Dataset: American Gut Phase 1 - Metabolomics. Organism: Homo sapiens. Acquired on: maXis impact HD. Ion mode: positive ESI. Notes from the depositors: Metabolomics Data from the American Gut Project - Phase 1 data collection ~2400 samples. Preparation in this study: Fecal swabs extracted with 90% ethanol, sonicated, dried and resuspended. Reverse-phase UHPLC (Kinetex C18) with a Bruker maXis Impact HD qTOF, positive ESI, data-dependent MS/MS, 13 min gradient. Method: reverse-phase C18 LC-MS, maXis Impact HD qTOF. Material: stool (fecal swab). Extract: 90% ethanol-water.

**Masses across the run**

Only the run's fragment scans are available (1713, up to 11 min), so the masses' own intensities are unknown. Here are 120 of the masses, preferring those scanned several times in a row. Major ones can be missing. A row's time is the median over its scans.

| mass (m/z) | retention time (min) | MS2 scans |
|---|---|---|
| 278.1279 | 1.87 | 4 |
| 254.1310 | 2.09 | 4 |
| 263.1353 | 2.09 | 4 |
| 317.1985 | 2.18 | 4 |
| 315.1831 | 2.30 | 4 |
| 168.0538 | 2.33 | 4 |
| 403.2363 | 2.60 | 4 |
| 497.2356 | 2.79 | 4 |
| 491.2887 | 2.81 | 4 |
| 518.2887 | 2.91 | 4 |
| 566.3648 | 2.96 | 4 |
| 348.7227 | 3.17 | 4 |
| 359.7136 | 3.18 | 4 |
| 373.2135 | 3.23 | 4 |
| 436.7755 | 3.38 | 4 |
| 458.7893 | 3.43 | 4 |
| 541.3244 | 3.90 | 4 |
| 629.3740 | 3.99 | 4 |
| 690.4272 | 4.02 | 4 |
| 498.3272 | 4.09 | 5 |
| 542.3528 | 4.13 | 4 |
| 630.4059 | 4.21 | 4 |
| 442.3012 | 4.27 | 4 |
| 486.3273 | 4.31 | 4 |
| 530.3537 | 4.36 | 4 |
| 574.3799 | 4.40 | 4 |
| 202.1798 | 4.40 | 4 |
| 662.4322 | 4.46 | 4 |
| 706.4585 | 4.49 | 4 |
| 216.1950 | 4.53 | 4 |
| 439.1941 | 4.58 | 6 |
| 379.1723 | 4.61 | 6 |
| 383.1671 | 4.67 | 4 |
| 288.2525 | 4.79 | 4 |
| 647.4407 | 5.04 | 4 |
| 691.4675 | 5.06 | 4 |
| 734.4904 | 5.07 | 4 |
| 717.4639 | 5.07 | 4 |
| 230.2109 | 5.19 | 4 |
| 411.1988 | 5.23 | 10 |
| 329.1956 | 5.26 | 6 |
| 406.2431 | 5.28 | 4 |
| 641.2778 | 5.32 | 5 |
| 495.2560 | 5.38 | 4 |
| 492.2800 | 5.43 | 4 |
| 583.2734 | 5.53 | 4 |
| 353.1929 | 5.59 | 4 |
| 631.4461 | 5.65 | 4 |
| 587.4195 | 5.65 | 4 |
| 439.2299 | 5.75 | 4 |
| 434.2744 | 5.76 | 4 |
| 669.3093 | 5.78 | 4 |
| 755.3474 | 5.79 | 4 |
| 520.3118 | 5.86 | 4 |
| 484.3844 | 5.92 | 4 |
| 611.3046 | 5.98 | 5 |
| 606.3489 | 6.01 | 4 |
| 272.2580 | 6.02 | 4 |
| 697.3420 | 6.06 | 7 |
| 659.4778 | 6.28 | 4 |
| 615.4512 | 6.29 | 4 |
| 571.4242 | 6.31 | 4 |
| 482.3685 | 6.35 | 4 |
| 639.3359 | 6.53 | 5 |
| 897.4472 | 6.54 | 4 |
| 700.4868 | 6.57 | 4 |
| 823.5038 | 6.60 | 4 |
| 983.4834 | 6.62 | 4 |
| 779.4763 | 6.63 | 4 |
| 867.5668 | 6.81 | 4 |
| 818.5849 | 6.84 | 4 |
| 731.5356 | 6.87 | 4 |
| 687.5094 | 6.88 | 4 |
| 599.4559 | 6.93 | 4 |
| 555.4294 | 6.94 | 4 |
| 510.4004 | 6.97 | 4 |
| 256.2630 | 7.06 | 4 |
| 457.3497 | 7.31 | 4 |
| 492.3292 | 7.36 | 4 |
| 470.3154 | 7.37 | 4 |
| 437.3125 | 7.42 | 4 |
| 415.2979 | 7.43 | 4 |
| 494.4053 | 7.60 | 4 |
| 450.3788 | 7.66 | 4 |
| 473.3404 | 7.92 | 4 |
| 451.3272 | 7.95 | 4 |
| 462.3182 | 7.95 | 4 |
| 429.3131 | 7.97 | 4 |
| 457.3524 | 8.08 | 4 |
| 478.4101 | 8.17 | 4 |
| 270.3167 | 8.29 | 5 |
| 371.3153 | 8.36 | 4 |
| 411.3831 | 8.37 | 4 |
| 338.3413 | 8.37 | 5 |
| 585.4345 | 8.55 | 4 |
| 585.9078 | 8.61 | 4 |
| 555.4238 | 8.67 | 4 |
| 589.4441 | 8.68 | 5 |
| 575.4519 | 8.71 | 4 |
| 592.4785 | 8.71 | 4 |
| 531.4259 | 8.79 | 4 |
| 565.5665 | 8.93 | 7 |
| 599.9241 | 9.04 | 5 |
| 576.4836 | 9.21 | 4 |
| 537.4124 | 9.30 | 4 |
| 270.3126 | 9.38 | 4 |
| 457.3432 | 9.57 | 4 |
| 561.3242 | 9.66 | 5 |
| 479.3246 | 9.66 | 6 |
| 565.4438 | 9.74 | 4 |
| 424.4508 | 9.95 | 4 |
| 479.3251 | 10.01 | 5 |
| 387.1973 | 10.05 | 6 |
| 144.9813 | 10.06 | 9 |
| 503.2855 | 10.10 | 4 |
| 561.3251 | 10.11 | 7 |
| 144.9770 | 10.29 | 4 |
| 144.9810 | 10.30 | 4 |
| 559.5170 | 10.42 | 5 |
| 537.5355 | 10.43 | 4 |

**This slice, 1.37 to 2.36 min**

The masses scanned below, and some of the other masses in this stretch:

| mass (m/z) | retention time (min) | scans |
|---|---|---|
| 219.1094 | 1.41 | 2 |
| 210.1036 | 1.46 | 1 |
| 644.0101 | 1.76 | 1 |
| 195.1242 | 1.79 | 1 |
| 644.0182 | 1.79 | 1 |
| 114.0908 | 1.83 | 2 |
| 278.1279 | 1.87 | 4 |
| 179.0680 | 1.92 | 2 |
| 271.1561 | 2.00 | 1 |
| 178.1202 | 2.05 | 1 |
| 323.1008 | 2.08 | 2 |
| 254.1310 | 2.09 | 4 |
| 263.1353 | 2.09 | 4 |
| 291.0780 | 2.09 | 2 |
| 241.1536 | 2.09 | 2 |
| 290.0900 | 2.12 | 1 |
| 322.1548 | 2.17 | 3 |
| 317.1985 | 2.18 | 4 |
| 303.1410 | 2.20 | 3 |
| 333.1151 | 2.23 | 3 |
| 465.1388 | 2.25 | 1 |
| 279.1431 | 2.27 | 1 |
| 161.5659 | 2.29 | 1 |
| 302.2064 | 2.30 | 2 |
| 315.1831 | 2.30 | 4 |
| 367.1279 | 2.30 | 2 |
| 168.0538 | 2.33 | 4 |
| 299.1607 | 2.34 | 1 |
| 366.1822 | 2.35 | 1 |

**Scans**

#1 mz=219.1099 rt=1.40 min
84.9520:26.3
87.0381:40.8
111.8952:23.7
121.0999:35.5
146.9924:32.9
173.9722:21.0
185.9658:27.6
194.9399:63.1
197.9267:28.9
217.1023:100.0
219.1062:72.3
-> Tentative composition C10H16N2NaO2+. This ion alone may not settle the call.

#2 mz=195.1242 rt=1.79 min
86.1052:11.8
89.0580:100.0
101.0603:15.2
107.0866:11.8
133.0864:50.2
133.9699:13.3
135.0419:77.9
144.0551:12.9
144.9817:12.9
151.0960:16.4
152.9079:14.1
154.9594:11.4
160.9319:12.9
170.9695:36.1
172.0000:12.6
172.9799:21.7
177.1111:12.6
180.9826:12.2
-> Small ions: 133.0864 C6H13O3+. Often a marker: 133.0864 (polyethylene glycol unit); isomers are possible. No confident formula. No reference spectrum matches.

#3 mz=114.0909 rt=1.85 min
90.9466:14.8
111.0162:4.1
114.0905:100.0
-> The ion is C6H12NO+. This scan alone may not settle the call.

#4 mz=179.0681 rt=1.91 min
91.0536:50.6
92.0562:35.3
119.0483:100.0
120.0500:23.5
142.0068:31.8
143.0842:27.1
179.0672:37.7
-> Tentative composition C8H12NaO3+. This scan alone may not settle the call.
Fragment ions: 179.0672: C8H12NaO3+ precursor; 119.0483: C8H7O+; 91.0536: C7H7+
Chance of each structure for C8H12O3 [M+Na]+: (4-oxocyclohexyl) acetate, CC(=O)OC1CCC(=O)CC1 (13%); other (87%)

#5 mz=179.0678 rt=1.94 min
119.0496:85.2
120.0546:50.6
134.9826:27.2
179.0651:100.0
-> Ion C8H12NaO3+, likely [M+Na]+ of C8H12O3; structure open.
Fragment ions: 119.0496: C8H7O+
Chance of each structure for C8H12O3 [M+Na]+: (4-oxocyclohexyl) acetate, CC(=O)OC1CCC(=O)CC1 (18%); (3-oxocyclohexyl) acetate, CC(=O)OC1CCCC(=O)C1 (3%); other (79%)

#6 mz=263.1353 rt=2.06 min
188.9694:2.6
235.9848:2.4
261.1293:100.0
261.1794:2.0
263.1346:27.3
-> Tentative composition C12H20N2NaO3+. This ion alone may not settle the call.

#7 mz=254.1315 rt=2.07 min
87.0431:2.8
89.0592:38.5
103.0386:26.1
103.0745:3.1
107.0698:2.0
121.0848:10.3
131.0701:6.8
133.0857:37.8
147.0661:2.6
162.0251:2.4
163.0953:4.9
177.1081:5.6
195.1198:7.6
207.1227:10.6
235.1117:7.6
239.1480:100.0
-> Small ions: 121.0848 C5H13O3+. No confident formula. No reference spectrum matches.

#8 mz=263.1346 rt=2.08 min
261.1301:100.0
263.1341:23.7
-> Tentative composition C12H20N2NaO3+. This ion alone may not settle the call.

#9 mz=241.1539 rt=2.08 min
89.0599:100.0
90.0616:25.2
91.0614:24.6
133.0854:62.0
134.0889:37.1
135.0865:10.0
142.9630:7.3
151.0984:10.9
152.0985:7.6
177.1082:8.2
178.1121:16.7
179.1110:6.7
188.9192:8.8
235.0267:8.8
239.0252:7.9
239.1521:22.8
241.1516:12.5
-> Ion C12H21N2O3+, likely [M+H]+ of C12H20N2O3; structure open. This scan alone may not settle the call.
Fragment ions: 241.1516: C12H21N2O3+ precursor; 151.0984: C9H13NO+•

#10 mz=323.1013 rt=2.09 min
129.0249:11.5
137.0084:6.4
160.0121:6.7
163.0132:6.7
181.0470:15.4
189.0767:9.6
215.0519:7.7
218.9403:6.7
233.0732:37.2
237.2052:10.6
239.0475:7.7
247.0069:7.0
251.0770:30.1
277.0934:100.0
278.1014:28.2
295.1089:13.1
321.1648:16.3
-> Tentative composition C18H15N2O4+. This scan alone may not settle the call.

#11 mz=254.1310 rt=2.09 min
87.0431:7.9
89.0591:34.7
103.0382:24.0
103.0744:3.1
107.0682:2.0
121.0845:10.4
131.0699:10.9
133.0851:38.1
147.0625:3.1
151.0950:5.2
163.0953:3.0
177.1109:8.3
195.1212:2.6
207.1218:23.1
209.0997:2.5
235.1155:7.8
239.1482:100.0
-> No confident formula. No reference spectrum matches.

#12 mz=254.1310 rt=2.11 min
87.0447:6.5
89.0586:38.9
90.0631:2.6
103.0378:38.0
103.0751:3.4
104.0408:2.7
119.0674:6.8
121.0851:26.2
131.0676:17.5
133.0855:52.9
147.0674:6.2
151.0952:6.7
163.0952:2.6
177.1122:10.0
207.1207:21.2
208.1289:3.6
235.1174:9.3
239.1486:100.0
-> No confident formula. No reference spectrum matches.

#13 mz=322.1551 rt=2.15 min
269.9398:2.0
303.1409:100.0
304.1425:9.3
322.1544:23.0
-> Tentative composition C19H20N3O2+. This scan alone may not settle the call.

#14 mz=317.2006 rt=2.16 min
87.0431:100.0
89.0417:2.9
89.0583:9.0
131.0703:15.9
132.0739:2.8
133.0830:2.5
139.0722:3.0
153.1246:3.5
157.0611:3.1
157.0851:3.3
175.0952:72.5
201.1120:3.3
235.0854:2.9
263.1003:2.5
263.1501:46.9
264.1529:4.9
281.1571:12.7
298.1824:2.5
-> Small ions: 87.0431 C4H7O2+. No confident formula. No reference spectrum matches.

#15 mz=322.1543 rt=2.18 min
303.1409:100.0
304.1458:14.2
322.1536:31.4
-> Tentative composition C19H20N3O2+. This scan alone may not settle the call.

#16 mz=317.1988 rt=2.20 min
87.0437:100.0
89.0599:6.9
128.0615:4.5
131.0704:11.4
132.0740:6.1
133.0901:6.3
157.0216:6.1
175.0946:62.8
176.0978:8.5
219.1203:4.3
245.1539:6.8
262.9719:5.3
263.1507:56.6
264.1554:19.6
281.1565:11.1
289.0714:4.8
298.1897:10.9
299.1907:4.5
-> Small ions: 89.0599 C4H9O2+, 87.0437 C4H7O2+. No confident formula. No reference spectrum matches.

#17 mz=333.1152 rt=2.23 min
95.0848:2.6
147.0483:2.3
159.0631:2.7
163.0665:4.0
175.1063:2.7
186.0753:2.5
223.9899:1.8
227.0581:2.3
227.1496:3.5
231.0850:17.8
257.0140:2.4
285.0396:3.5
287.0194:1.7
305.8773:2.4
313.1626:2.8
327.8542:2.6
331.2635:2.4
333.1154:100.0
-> Tentative composition C12H22NaO9+. This scan alone may not settle the call.

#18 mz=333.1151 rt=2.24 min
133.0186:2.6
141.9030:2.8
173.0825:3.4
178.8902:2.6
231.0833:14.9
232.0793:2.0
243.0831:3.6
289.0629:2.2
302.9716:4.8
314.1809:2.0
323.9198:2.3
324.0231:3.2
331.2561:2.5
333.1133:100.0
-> Tentative composition C12H22NaO9+. This scan alone may not settle the call.

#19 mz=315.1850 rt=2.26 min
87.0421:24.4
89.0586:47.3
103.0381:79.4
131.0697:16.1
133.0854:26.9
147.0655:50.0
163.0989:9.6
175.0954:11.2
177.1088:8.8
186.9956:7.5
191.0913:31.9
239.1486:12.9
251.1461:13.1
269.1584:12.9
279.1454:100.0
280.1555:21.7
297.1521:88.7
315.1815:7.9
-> Small ions: 103.0381 C4H7O3+, 89.0586 C4H9O2+. Often a marker: 89.0586 (polyethylene glycol unit); isomers are possible. No confident formula. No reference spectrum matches.

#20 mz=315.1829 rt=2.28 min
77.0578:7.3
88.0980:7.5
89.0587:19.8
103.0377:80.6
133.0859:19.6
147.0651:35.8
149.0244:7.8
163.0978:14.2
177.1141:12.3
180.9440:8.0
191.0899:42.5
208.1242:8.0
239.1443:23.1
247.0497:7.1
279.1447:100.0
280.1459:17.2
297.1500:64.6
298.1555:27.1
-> Small ions: 89.0587 C4H9O2+. Often a marker: 89.0587 (polyethylene glycol unit); isomers are possible. No confident formula. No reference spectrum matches.

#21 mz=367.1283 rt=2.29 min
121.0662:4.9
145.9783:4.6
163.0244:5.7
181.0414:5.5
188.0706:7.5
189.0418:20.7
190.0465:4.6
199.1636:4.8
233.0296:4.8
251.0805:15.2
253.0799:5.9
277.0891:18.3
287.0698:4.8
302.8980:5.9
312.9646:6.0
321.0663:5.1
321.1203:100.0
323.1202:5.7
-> Tentative composition C20H19N2O5+. This scan alone may not settle the call.

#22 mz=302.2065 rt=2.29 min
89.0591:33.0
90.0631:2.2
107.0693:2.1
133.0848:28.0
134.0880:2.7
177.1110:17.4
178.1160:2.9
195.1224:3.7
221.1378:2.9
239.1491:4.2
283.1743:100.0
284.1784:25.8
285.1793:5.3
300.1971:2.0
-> Likely magnesium adduct ion: MgC16H31O2Na+.

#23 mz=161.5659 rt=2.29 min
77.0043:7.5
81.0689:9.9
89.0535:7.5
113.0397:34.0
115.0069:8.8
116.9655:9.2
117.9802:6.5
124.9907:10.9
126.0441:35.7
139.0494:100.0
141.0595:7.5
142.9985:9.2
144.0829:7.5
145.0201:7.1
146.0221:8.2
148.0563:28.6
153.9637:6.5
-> No confident formula. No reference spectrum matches.

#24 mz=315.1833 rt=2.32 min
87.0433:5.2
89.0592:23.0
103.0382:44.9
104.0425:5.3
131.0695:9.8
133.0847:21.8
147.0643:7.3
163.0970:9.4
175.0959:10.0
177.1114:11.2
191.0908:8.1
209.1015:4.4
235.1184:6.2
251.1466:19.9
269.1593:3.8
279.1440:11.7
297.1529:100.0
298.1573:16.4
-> Likely magnesium adduct ion: MgC15H31O3S+.

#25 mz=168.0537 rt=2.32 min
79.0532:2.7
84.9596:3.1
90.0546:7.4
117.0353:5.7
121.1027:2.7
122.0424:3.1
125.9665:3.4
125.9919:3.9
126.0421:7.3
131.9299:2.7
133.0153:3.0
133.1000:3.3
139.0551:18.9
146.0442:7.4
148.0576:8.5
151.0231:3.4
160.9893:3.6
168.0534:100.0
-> Losses from the precursor: H2O + NH3 to 133.0153, C2H2O to 126.0421. Small ions: 90.0546 C3H8NO2+. No confident formula. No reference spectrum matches.

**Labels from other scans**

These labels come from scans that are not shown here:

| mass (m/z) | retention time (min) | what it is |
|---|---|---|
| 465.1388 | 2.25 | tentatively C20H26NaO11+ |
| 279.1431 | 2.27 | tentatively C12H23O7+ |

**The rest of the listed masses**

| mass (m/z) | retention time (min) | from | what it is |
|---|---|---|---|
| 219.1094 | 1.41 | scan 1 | tentatively C10H16N2NaO2+ |
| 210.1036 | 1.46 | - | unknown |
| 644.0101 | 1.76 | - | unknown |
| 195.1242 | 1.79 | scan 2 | unknown |
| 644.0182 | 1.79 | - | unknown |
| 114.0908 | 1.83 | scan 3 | probably C6H12NO+ |
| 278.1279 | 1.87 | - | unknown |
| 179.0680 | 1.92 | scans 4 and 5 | probably C8H12O3 [M+Na]+ |
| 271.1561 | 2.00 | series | probably an ethoxylated polymer, one of a series with steps of C2H4O |
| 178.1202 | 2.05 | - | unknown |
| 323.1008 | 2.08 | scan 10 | tentatively C18H15N2O4+ |
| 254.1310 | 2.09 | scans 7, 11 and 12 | unknown |
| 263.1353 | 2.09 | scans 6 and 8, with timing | probably [M+Na]+ of the molecule that gives 241.1536 (C12H20N2O3) |
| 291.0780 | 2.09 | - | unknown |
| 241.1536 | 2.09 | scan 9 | probably C12H20N2O3 [M+H]+ |
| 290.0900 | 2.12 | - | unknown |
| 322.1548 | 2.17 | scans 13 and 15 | tentatively C19H20N3O2+ |
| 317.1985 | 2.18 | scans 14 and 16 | unknown |
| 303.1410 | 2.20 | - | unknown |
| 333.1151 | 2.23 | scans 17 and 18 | tentatively C12H22NaO9+ |
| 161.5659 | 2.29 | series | probably an ethoxylated polymer, one of a series with steps of C2H4O |
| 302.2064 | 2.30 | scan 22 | probably a magnesium adduct ion |
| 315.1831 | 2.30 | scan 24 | probably a magnesium adduct ion, in a PEG-type series, so probably a contaminant |
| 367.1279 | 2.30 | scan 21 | tentatively C20H19N2O5+ |
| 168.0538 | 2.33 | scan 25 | unknown |
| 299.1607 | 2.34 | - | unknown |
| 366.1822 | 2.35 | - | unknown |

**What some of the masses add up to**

- At 2.09 min, 2 masses probably come from one molecule, C12H20N2O3: 241.1536 [M+H]+ and 263.1353 [M+Na]+.